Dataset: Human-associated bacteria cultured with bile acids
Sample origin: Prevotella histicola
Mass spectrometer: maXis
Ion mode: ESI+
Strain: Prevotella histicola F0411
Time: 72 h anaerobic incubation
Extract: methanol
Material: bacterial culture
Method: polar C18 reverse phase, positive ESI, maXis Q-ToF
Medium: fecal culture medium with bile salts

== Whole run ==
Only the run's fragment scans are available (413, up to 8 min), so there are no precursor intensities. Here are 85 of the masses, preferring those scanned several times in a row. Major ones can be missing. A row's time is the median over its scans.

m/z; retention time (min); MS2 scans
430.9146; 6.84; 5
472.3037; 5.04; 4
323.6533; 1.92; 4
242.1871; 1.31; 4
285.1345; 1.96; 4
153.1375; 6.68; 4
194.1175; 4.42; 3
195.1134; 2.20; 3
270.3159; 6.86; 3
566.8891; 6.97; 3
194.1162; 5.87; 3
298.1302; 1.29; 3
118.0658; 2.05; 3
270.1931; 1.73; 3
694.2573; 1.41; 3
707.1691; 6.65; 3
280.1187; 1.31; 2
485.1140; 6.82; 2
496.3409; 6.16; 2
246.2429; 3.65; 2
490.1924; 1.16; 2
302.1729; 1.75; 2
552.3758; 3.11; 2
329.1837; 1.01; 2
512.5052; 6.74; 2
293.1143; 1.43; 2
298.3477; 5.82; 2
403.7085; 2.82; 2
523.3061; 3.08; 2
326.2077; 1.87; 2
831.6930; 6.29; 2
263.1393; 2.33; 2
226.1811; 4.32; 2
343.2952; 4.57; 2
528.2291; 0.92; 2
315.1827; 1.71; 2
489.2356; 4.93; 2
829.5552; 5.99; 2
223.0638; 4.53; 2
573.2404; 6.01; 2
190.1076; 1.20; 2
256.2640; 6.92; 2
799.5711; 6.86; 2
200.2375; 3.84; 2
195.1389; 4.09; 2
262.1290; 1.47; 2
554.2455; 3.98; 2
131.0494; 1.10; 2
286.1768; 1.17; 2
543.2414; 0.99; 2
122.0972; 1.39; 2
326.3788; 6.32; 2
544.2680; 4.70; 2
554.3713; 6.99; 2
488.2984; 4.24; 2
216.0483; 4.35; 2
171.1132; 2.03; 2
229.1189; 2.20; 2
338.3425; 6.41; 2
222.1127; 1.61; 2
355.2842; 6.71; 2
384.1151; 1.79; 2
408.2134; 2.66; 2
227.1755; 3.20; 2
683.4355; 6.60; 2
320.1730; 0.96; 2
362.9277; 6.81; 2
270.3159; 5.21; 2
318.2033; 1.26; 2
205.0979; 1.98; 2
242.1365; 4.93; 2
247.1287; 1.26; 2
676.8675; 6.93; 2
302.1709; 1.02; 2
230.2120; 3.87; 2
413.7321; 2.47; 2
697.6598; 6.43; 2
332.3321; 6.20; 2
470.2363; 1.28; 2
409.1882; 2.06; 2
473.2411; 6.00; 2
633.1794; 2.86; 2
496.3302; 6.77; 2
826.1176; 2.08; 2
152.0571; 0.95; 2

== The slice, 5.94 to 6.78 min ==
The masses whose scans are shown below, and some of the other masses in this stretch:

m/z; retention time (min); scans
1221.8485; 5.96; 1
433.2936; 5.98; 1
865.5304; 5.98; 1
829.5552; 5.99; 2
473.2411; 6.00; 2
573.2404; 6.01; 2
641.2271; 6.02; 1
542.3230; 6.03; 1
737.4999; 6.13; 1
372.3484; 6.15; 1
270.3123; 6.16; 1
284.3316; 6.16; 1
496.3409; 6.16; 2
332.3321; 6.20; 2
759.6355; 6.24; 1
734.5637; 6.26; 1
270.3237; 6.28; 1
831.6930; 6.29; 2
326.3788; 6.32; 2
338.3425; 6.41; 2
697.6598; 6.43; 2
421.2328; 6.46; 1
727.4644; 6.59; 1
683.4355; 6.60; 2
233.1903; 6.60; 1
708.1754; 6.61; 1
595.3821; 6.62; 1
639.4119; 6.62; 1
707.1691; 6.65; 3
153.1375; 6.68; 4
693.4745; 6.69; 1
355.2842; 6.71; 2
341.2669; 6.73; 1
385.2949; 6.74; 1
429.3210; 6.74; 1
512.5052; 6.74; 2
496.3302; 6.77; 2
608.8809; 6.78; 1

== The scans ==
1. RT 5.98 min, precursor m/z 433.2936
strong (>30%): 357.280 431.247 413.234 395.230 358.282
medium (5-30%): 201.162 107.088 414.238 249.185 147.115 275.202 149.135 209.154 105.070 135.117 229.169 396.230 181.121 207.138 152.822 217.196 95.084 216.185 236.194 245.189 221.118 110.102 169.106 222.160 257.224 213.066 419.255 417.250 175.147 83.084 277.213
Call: The ion is C24H42NaO5+. Another ion of the same compound would help confirm this.

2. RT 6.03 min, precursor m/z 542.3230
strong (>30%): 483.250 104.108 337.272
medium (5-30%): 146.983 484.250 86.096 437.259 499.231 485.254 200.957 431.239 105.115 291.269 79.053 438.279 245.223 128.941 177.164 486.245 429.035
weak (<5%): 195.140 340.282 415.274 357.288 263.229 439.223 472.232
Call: Likely formula C26H50NO7P ([M+Na]+, ion C26H50NNaO7P+). Confidence 0.93. Class: Glycerophospholipids.
Annotated peaks:
- m/z 79.053 C6H7+
- m/z 86.096 C5H12N+
- m/z 104.108 C5H14NO+
- m/z 146.983 C2H5NaO4P+
- m/z 177.164 C13H21+
- m/z 195.140 C12H19O2+
- m/z 200.957 C4H3NaO6P+
- m/z 291.269 C20H35O+
- m/z 337.272 C19H38NaO3+
- m/z 340.282 C18H39NNaO3+
- m/z 439.223 C21H37NaO6P+
- m/z 483.250 C23H41NaO7P+ (loss of C3H9N)

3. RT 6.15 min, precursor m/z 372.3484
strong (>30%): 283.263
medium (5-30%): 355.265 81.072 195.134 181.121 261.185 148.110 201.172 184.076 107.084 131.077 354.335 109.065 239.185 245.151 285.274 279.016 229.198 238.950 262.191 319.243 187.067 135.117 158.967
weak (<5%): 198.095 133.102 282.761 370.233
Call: Ion formula probably C22H46NO3+. Confidence 0.80.
Annotated peaks:
- m/z 109.065 C7H9O+
- m/z 133.102 C10H13+
- m/z 135.117 C10H15+
- m/z 283.263 C18H35O2+ (loss of C4H11NO)
- m/z 354.335 C22H44NO2+ (loss of H2O)

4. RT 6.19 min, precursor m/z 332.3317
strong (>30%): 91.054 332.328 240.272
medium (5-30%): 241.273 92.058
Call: Likely Benzyl-dimethyl-tetradecylammonium, CCCCCCCCCCCCCC[N+](C)(C)Cc1ccccc1 or a close isomer (C23H42N, [M]+). Confidence 0.83. Class: Benzene and substituted derivatives. A better scan would help confirm this.
Chance of each structure for C23H42N [M]+:
- Benzyl-dimethyl-tetradecylammonium, CCCCCCCCCCCCCC[N+](C)(C)Cc1ccccc1 (0.35)
- benzyl-dodecyl-methyl-propylazanium, CCCCCCCCCCCC[N+](C)(CCC)Cc1ccccc1 (0.03)
- something else (0.62)
Annotated peaks:
- m/z 91.054 C7H7+
- m/z 332.328 C23H42N+ precursor

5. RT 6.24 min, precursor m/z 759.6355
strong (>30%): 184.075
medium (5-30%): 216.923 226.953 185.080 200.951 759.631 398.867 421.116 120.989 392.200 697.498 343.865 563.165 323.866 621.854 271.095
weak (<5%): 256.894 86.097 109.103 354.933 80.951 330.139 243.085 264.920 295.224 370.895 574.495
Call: Level 3: SM 38:1;O2 | C43H87N2O6P | [M+H]+.
Annotated peaks:
- m/z 86.097 C5H12N+
- m/z 574.495 C33H69NO4P+
- m/z 759.631 C43H88N2O6P+ precursor

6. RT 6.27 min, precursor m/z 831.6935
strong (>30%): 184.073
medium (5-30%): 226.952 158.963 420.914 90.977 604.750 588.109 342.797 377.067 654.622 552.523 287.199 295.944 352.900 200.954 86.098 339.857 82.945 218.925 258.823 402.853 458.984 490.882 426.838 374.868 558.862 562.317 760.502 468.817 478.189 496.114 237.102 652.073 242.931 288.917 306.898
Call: Ion formula probably C47H96N2O7P+.
Annotated peaks:
- m/z 184.073 C5H15NO4P+
- m/z 654.622 C44H80NO2+

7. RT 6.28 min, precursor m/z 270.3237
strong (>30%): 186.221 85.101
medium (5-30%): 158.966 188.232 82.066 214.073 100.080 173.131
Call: Unknown.

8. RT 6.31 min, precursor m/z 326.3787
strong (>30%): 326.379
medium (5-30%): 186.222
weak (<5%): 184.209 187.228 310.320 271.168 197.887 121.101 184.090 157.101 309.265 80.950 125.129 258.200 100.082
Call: Tentatively Didecyl-dimethylammonium, CCCCCCCCCC[N+](C)(C)CCCCCCCCCC or a related isomer (C22H48N, [M]+).

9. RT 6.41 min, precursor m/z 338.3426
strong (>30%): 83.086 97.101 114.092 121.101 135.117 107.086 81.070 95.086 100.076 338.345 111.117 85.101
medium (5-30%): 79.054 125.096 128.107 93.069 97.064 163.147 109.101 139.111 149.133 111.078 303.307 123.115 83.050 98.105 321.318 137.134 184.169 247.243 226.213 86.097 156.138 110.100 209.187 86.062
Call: Level 3: C22H43NO | [M+H]+ | FA 22:1 amide or isomer. Class: fatty acid amide.
Annotated peaks:
- m/z 81.070 C6H9+
- m/z 83.086 C6H11+
- m/z 85.101 C6H13+
- m/z 93.069 C7H9+
- m/z 95.086 C7H11+
- m/z 97.064 C6H9O+
- m/z 97.101 C7H13+
- m/z 100.076 C5H10NO+
- m/z 107.086 C8H11+
- m/z 109.101 C8H13+
- m/z 111.117 C8H15+
- m/z 114.092 C6H12NO+
- m/z 121.101 C9H13+
- m/z 125.096 C8H13O+
- m/z 128.107 C7H14NO+
- m/z 135.117 C10H15+
- m/z 139.111 C9H15O+
- m/z 149.133 C11H17+
- m/z 156.138 C9H18NO+
- m/z 303.307 C22H39+ (loss of H2O + NH3)
- m/z 321.318 C22H41O+ (loss of NH3)
- m/z 338.345 C22H44NO+ precursor

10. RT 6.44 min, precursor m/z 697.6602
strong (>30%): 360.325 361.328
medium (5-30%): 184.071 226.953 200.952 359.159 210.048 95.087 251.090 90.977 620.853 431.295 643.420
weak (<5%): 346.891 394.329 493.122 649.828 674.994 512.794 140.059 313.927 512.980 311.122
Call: Comes out with scan 9, and the two masses fit one molecule, C22H43NO, as [M+H]+ there and [2M+Na]+ here. The ion is then C44H86N2NaO2+.
Annotated peaks:
- m/z 95.087 C7H11+

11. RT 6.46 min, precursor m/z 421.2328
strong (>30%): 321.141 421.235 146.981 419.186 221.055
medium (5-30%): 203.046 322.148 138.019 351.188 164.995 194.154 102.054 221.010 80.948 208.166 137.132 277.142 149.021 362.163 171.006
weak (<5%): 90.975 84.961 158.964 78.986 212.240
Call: The ion is C18H39NaO7P+. A better scan would help confirm this.

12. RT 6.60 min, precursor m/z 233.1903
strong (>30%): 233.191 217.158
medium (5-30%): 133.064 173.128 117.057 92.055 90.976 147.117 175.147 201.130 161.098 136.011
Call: Ion formula probably C16H25O+. Confidence 0.80.
Chance of each structure for C16H24O [M+H]+:
- 5-tert-butyl-1-ethyl-2-methoxy-3-prop-1-en-2-ylbenzene, C=C(C)c1cc(C(C)(C)C)cc(CC)c1OC (0.10)
- CC(=O)C=CC1CC2CC(C(C)C)C1C=C2C (0.04)
- something else (0.86)
Annotated peaks:
- m/z 147.117 C11H15+ (loss of C5H10O)
- m/z 217.158 C15H21O+ (loss of CH4)
- m/z 233.191 C16H25O+ precursor

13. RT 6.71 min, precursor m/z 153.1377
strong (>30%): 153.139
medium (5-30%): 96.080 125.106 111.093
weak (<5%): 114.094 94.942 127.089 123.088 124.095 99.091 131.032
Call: Ion formula probably C9H17N2+. A better scan would help confirm this.

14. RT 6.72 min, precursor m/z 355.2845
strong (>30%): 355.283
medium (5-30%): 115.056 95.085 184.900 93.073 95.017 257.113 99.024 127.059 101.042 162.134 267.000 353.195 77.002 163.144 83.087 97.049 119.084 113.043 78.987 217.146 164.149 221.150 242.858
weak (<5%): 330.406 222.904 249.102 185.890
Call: Ion formula probably C21H39O4+.

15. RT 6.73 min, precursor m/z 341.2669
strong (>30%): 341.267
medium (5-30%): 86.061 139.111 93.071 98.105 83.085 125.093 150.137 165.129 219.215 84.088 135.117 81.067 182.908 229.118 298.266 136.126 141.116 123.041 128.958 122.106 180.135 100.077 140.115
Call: Ion formula probably C20H37O4+. A better scan would help confirm this.

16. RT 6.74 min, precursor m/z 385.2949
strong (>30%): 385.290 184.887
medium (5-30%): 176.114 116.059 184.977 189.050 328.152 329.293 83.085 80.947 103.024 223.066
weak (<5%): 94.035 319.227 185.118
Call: Reads as siloxane background ion. A better scan would help confirm this. Confidence 0.83.

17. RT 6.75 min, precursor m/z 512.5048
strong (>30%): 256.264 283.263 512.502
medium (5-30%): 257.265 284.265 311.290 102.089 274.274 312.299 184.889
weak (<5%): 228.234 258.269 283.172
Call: The ion is C32H66NO3+. A better scan would help confirm this. Confidence 0.96.
Annotated peaks:
- m/z 228.234 C14H30NO+
- m/z 256.264 C16H34NO+
- m/z 274.274 C16H36NO2+
- m/z 283.263 C18H35O2+
- m/z 512.502 C32H66NO3+ precursor

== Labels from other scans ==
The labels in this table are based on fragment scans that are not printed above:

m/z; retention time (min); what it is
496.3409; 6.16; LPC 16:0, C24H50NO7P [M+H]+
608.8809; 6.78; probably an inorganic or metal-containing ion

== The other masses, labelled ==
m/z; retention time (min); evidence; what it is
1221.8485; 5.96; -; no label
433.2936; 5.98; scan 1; probably C24H42NaO5+
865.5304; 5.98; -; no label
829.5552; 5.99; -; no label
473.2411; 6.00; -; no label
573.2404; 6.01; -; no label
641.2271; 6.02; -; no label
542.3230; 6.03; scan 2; probably C26H50NO7P [M+Na]+
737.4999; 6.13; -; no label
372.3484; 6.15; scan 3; tentatively C22H46NO3+
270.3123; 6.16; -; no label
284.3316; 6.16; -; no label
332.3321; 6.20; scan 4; likely Benzyl-dimethyl-tetradecylammonium or an isomer, C23H42N [M]+, usually a lab contaminant
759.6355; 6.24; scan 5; SM 38:1;O2, C43H87N2O6P [M+H]+
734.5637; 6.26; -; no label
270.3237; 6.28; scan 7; no label
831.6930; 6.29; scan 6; tentatively C47H96N2O7P+
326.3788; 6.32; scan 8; tentatively Didecyl-dimethylammonium or an isomer, C22H48N [M]+, usually a lab contaminant
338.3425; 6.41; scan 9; tentatively FA 22:1 amide or an isomer, C22H43NO [M+H]+, usually a lab contaminant
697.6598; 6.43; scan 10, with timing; probably [2M+Na]+ of the molecule that gives 338.3425 (tentatively FA 22:1 amide or an isomer), usually a lab contaminant
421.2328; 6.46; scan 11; probably C18H39NaO7P+
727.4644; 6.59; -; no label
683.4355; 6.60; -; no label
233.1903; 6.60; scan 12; tentatively C16H25O+
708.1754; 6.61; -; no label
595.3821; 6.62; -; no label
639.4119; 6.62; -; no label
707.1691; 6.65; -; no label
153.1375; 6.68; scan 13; tentatively C9H17N2+
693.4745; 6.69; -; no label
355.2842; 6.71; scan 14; tentatively C21H39O4+
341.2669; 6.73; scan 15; tentatively C20H37O4+, in a PEG-type series, so probably a contaminant
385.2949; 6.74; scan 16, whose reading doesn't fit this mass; probably a PEG-type polymer or detergent, one of a series 44.026 Da apart in neutral mass
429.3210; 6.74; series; probably a PEG-type polymer or detergent, one of a series 44.026 Da apart in neutral mass
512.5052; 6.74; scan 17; probably C32H66NO3+
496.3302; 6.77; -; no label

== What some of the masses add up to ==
- At 6.41 min, 2 masses probably come from one molecule, tentatively FA 22:1 amide or an isomer (C22H43NO), usually a lab contaminant: 338.3425 [M+H]+ and 697.6598 [2M+Na]+.